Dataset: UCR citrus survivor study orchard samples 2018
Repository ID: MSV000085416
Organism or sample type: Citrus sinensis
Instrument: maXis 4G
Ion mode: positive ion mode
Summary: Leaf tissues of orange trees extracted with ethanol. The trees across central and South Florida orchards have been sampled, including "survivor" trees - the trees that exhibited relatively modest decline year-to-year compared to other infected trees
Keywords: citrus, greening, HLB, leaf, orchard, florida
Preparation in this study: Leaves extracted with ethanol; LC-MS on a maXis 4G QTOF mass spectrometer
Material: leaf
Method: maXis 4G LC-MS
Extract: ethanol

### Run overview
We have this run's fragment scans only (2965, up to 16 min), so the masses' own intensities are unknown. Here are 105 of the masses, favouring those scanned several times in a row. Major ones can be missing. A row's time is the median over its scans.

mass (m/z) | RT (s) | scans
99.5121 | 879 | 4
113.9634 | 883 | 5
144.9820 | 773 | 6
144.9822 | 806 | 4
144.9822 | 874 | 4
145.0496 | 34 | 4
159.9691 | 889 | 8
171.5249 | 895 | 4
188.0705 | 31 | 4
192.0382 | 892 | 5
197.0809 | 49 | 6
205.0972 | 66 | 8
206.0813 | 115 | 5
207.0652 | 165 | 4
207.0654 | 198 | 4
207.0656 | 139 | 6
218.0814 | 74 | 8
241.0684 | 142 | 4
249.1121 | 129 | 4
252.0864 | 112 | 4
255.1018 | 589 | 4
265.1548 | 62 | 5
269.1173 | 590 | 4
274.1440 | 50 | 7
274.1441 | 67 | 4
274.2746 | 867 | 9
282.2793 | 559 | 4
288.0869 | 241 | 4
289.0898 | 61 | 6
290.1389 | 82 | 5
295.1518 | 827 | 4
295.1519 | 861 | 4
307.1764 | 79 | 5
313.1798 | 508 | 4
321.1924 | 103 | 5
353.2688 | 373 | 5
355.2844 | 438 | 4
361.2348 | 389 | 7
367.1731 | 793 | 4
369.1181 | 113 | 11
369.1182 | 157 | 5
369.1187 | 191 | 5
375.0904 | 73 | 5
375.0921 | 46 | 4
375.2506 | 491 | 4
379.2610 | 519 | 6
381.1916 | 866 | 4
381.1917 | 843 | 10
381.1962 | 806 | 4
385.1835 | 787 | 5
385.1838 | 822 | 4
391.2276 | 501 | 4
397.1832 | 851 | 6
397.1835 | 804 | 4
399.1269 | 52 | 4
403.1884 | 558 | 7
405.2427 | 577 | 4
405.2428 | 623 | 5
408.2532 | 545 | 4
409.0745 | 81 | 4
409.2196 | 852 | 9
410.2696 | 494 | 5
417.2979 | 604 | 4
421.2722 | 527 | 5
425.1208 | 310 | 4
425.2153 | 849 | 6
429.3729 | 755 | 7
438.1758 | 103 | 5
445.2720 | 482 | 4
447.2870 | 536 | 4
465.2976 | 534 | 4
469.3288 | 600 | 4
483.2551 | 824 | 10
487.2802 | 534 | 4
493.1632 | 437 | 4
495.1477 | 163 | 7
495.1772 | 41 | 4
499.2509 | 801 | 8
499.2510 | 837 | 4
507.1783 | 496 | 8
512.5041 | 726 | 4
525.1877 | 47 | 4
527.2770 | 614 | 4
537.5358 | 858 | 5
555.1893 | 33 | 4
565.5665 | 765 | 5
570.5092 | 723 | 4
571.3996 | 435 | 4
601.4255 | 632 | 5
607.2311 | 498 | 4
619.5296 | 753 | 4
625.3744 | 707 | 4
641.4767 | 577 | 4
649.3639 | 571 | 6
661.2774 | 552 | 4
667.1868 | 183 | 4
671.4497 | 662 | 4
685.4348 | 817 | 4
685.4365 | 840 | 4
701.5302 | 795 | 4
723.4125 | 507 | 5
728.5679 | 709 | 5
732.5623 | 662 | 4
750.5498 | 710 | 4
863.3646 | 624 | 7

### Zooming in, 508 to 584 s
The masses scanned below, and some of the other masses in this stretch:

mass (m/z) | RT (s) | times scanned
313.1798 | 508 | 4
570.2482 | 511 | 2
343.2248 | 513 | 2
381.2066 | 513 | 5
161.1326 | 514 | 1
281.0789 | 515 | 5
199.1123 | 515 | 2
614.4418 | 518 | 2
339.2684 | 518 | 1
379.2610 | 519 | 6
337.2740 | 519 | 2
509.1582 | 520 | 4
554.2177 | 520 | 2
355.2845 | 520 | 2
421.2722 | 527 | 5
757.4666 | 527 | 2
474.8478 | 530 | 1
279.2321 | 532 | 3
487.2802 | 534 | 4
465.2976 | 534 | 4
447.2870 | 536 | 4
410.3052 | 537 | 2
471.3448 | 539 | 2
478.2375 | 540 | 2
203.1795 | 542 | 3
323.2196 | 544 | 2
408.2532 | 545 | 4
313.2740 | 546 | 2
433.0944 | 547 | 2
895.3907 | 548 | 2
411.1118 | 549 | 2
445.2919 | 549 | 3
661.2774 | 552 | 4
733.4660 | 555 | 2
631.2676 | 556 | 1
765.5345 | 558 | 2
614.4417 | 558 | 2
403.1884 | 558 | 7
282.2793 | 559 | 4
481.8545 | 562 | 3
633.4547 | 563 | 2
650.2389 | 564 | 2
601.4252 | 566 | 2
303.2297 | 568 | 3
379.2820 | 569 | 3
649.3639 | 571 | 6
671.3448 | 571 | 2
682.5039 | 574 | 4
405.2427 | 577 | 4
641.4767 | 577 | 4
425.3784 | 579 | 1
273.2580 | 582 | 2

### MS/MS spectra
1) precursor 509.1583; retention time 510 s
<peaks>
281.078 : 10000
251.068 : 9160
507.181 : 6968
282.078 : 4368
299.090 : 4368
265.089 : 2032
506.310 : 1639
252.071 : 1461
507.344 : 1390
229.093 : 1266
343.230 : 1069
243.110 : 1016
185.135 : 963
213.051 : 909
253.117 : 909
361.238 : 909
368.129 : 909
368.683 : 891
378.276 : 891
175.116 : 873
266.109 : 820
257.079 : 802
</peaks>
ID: Ion formula probably C26H30KO8+. This scan alone may not settle the call.
Assigned peaks: 251.068 = C11H16KO4+; 257.079 = C10H18KO5+; 281.078 = C12H18KO5+; 299.090 = C12H20KO6+

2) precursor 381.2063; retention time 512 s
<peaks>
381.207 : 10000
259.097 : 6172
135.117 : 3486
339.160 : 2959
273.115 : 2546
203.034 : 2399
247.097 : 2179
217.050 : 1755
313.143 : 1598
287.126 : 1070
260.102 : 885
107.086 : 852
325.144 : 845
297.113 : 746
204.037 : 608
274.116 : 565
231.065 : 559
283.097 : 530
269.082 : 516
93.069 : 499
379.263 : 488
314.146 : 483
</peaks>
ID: Ion C24H29O4+, likely [M+H]+ of C24H28O4; structure open.

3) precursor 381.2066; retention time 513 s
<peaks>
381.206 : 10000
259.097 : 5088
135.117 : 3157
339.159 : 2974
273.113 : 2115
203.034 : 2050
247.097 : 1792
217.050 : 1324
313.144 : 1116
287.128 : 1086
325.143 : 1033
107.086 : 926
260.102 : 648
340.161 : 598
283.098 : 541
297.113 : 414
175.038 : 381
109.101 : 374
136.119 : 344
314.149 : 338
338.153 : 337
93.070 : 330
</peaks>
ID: Ion C24H29O4+, likely [M+H]+ of C24H28O4; structure open.
Structure candidates for C24H28O4 [M+H]+, most likely first: Kinocoumarin, C=CC(C)(C)C1=Cc2c(c(C(C)(C)C=C)c3oc(=O)ccc3c2O)OC1(C)C (0.09); Clausarin, C=CC(C)(C)c1cc2c(O)c3c(c(C(C)(C)C=C)c2oc1=O)OC(C)(C)C=C3 (0.06); other (0.85)
Assigned peaks: 93.070 = C7H9+; 107.086 = C8H11+; 109.101 = C8H13+; 135.117 = C10H15+; 175.038 = C10H7O3+; 203.034 = C11H7O4+ (C13H22 lost); 217.050 = C12H9O4+ (C12H20 lost); 247.097 = C14H15O4+ (C10H14 lost); 259.097 = C15H15O4+ (C9H14 lost); 287.128 = C17H19O4+ (C7H10 lost); 313.144 = C19H21O4+ (C5H8 lost); 325.143 = C20H21O4+ (C4H8 lost); 339.159 = C21H23O4+ (C3H6 lost); 381.206 = C24H29O4+ (precursor)

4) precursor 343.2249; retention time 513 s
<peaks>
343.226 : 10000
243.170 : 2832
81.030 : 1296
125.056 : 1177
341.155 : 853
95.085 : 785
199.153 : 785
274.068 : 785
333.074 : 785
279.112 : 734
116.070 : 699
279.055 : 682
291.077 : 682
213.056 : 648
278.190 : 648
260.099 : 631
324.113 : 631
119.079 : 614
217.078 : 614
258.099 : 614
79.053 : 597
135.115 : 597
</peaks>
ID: Ion formula probably C20H32NaO3+. This scan alone may not settle the call.

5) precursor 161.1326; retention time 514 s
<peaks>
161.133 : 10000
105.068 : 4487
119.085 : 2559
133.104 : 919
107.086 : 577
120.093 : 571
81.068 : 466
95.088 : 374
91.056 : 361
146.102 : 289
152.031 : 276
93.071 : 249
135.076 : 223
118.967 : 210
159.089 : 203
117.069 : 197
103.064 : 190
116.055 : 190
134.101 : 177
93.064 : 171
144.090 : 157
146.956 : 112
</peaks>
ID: Ion formula C12H17+; adduct and structure open. This scan alone may not settle the call.

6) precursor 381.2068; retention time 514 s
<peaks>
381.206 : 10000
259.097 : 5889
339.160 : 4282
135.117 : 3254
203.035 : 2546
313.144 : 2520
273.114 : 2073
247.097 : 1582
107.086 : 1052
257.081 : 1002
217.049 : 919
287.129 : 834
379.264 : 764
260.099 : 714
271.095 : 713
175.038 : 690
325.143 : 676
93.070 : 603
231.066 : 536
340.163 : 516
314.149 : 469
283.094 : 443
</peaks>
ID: Ion C24H29O4+, likely [M+H]+ of C24H28O4; structure open.
Structure candidates for C24H28O4 [M+H]+, most likely first: Kinocoumarin, C=CC(C)(C)C1=Cc2c(c(C(C)(C)C=C)c3oc(=O)ccc3c2O)OC1(C)C (0.09); Clausarin, C=CC(C)(C)c1cc2c(O)c3c(c(C(C)(C)C=C)c2oc1=O)OC(C)(C)C=C3 (0.06); other (0.85)
Assigned peaks: 93.070 = C7H9+; 107.086 = C8H11+; 135.117 = C10H15+; 175.038 = C10H7O3+; 203.035 = C11H7O4+ (C13H22 lost); 217.049 = C12H9O4+ (C12H20 lost); 231.066 = C13H11O4+ (C11H18 lost); 247.097 = C14H15O4+ (C10H14 lost); 257.081 = C15H13O4+ (C9H16 lost); 271.095 = C16H15O4+ (C8H14 lost); 313.144 = C19H21O4+ (C5H8 lost); 325.143 = C20H21O4+ (C4H8 lost); 339.160 = C21H23O4+ (C3H6 lost); 381.206 = C24H29O4+ (precursor)

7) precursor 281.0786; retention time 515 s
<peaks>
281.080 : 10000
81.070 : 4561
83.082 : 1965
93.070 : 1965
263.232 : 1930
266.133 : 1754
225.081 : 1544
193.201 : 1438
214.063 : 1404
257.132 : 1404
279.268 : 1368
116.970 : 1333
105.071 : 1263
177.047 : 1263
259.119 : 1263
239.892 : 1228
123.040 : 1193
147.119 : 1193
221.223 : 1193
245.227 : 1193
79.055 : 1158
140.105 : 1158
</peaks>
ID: By mass alone: 93.070 C7H9+, 81.070 C6H9+. No confident formula. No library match.

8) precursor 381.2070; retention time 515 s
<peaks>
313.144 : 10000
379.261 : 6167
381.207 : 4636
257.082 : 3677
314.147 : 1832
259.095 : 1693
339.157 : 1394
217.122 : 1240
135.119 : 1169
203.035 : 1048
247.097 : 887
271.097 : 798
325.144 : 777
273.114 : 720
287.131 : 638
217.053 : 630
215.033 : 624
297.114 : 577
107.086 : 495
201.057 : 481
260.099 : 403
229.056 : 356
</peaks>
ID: Ion C24H29O4+, likely [M+H]+ of C24H28O4; structure open.

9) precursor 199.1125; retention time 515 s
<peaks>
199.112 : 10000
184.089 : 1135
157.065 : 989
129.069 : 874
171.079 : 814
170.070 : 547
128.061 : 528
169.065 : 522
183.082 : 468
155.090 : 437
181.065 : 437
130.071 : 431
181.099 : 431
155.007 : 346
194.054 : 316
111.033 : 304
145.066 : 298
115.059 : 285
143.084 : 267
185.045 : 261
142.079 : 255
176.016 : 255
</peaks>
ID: Ion formula probably C14H15O+. This scan alone may not settle the call.

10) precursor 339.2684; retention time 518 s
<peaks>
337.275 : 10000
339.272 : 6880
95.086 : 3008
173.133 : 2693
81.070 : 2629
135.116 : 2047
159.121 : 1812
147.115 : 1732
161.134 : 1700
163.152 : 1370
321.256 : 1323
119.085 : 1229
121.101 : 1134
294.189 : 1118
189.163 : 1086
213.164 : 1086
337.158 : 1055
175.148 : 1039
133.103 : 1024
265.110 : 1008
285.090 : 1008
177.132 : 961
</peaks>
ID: By mass alone: 173.133 C13H17+, 121.101 C9H13+, 119.085 C9H11+, 95.086 C7H11+, 81.070 C6H9+. No confident formula. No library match.

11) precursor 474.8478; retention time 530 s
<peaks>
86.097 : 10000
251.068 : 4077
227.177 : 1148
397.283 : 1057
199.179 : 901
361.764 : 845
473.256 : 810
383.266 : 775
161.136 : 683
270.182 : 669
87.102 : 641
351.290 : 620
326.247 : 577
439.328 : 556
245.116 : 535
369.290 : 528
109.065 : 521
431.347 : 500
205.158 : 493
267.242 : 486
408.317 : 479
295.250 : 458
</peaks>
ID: By mass alone: 109.065 C7H9O+, 86.097 C5H12N+. Often a marker: 86.097 (leucine or isoleucine immonium); isomers are possible. No confident formula. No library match.

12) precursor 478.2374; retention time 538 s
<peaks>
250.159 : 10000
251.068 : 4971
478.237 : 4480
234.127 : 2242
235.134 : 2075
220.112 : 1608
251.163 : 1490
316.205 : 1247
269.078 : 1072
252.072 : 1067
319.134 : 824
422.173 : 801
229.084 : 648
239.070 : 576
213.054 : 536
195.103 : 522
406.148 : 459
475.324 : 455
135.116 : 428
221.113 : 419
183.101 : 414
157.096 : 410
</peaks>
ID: Formula candidates: C24H36N3O5S+, score 0.11. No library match.

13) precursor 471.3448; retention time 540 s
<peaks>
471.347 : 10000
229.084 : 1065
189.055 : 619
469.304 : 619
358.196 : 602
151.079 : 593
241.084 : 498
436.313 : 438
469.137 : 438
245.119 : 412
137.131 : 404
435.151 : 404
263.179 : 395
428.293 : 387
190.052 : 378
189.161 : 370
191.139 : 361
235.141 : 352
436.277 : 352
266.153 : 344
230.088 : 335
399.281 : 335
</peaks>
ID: Ion formula probably C30H47O4+. This scan alone may not settle the call.

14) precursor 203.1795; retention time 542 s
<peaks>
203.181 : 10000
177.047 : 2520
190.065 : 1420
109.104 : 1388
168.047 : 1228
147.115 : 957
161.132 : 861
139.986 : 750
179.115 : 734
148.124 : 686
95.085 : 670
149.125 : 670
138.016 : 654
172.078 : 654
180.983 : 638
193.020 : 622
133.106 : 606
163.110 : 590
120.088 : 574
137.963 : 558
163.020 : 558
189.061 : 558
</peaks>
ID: Ion formula probably C15H23+.

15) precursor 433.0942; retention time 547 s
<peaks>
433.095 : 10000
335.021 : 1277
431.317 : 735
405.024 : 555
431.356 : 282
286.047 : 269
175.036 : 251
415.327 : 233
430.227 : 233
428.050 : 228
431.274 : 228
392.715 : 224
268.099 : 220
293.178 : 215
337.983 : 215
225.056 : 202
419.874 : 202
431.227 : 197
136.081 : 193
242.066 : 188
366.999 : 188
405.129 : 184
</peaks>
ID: [M+Na]+ of C21H24Cl2O4; best candidate, uncertain: spirodiclofen, CCC(C)(C)C(=O)OC1=C(c2ccc(Cl)cc2Cl)C(=O)OC12CCCCC2.

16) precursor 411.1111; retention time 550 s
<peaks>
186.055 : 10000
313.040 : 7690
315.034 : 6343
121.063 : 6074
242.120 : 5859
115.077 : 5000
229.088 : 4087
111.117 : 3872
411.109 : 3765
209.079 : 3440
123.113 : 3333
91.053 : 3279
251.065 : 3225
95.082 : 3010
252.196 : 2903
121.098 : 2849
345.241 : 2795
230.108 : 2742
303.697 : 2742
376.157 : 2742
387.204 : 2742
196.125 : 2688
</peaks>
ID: Elutes with scan 15, and the two masses fit one molecule, C21H24Cl2O4, as [M+Na]+ there and [M+H]+ here. That would make the ion C21H25Cl2O4+.

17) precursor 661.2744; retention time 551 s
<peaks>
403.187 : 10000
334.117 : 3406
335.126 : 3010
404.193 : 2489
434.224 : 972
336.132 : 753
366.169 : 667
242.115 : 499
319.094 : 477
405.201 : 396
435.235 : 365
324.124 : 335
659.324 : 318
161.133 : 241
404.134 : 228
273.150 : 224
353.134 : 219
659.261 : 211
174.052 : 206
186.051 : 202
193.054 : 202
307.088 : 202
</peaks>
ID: Ion C39H42NaO8+, likely [M+Na]+ of C39H42O8; structure open.
Assigned peaks: 319.094 = C18H16NaO4+; 334.117 = C19H19NaO4+•; 335.126 = C19H20NaO4+; 403.187 = C24H28NaO4+

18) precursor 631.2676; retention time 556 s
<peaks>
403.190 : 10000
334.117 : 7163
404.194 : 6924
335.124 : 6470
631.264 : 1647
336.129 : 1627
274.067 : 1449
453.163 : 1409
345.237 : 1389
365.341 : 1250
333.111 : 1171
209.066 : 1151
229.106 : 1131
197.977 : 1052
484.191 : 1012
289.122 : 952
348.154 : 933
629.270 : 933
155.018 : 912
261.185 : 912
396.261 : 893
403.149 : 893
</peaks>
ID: Ion C38H40NaO7+, likely [M+Na]+ of C38H40O7; structure open. This scan alone may not settle the call.
Structure candidates for C38H40O7 [M+Na]+, most likely first: C=CC(C)(C)c1cc2c(OC3CC(C)(C)Oc4ccc5ccc(=O)oc5c43)c3c(c(C(C)(C)C=C)c2oc1=O)OC(C)(C)C=C3 (in silico) (0.10); other (0.90)
Assigned peaks: 197.977 = C5H3NaO7+•; 209.066 = C7H13O7+; 229.106 = C11H17O5+; 261.185 = C17H25O2+; 289.122 = C20H17O2+; 333.111 = C21H17O4+; 334.117 = C19H19NaO4+•; 403.190 = C26H27O4+; 631.264 = C38H40NaO7+ (precursor)

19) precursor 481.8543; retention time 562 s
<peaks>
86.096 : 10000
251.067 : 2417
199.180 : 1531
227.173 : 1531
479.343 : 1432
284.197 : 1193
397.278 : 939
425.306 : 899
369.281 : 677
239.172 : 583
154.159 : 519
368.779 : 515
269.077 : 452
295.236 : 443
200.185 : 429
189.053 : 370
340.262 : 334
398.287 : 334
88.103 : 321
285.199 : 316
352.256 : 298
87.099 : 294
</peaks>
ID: By mass alone: 154.159 C10H20N+, 86.096 C5H12N+. Often a marker: 86.096 (leucine or isoleucine immonium); isomers are possible. No confident formula. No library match.

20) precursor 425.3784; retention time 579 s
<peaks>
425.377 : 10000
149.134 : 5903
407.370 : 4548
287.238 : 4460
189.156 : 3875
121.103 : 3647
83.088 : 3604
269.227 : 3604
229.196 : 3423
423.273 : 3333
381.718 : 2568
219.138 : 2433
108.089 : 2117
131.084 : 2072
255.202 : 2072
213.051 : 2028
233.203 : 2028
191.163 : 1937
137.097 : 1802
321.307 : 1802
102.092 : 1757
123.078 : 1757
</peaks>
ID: Ion formula probably C30H49O+. This scan alone may not settle the call. Some main peaks are unassigned, so the spectrum may be mixed.

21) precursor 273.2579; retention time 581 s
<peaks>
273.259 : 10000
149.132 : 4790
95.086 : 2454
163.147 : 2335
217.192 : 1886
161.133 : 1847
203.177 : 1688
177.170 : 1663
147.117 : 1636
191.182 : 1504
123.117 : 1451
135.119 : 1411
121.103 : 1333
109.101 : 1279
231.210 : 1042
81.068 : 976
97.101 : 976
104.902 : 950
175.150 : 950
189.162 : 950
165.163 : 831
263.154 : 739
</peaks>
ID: Ion formula C20H33+; adduct and structure open.

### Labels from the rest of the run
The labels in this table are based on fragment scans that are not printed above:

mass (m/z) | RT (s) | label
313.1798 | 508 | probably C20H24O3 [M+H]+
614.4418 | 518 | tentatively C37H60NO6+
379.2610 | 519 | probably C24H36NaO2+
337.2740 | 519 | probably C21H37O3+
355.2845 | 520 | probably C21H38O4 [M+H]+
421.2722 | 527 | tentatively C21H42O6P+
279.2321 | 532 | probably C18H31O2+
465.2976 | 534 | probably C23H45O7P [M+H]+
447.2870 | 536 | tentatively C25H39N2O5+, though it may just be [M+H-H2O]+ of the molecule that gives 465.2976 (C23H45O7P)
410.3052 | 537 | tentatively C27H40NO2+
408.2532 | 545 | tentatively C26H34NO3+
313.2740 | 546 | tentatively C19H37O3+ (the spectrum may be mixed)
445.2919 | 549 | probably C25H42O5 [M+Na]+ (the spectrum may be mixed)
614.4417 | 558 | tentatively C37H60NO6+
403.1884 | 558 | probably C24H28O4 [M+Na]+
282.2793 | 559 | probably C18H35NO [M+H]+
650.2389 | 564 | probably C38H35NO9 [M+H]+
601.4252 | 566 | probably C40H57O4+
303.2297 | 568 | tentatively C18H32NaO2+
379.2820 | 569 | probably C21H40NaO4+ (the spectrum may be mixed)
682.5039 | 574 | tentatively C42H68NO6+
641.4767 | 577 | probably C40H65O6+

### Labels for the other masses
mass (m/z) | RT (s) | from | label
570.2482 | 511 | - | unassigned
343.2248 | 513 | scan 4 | tentatively C20H32NaO3+
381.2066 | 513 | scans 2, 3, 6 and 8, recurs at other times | probably C24H28O4 [M+H]+ (perhaps background, or a peak's tail)
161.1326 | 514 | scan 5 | probably C12H17+
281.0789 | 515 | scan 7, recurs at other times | unassigned (perhaps background, or a peak's tail)
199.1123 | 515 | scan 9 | tentatively C14H15O+
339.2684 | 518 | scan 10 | unassigned
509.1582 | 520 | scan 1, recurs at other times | tentatively C26H30KO8+ (perhaps background, or a peak's tail)
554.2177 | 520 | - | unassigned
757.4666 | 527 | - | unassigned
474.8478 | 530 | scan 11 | unassigned
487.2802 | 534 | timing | probably [M+Na]+ of the molecule that gives 465.2976 (C23H45O7P)
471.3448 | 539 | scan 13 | tentatively C30H47O4+
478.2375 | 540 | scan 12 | unassigned
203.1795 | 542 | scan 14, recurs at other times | tentatively C15H23+ (perhaps background, or a peak's tail)
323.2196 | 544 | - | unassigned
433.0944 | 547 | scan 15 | tentatively spirodiclofen, C21H24Cl2O4 [M+Na]+
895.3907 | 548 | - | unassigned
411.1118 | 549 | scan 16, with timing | probably [M+H]+ of the molecule that gives 433.0944 (tentatively spirodiclofen)
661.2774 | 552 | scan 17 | probably C39H42O8 [M+Na]+
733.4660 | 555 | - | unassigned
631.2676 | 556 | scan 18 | probably C38H40O7 [M+Na]+
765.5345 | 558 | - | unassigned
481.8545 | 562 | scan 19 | unassigned
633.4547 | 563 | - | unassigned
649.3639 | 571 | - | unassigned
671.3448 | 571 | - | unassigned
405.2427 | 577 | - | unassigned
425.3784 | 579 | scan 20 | tentatively C30H49O+ (the spectrum may be mixed)
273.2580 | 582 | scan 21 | probably C20H33+

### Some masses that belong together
- At 534 s, 2 masses probably come from one molecule, C23H45O7P: 465.2976 [M+H]+ and 487.2802 [M+Na]+.
- At 547 s, 2 masses probably come from one molecule, tentatively spirodiclofen (C21H24Cl2O4): 433.0944 [M+Na]+ and 411.1118 [M+H]+.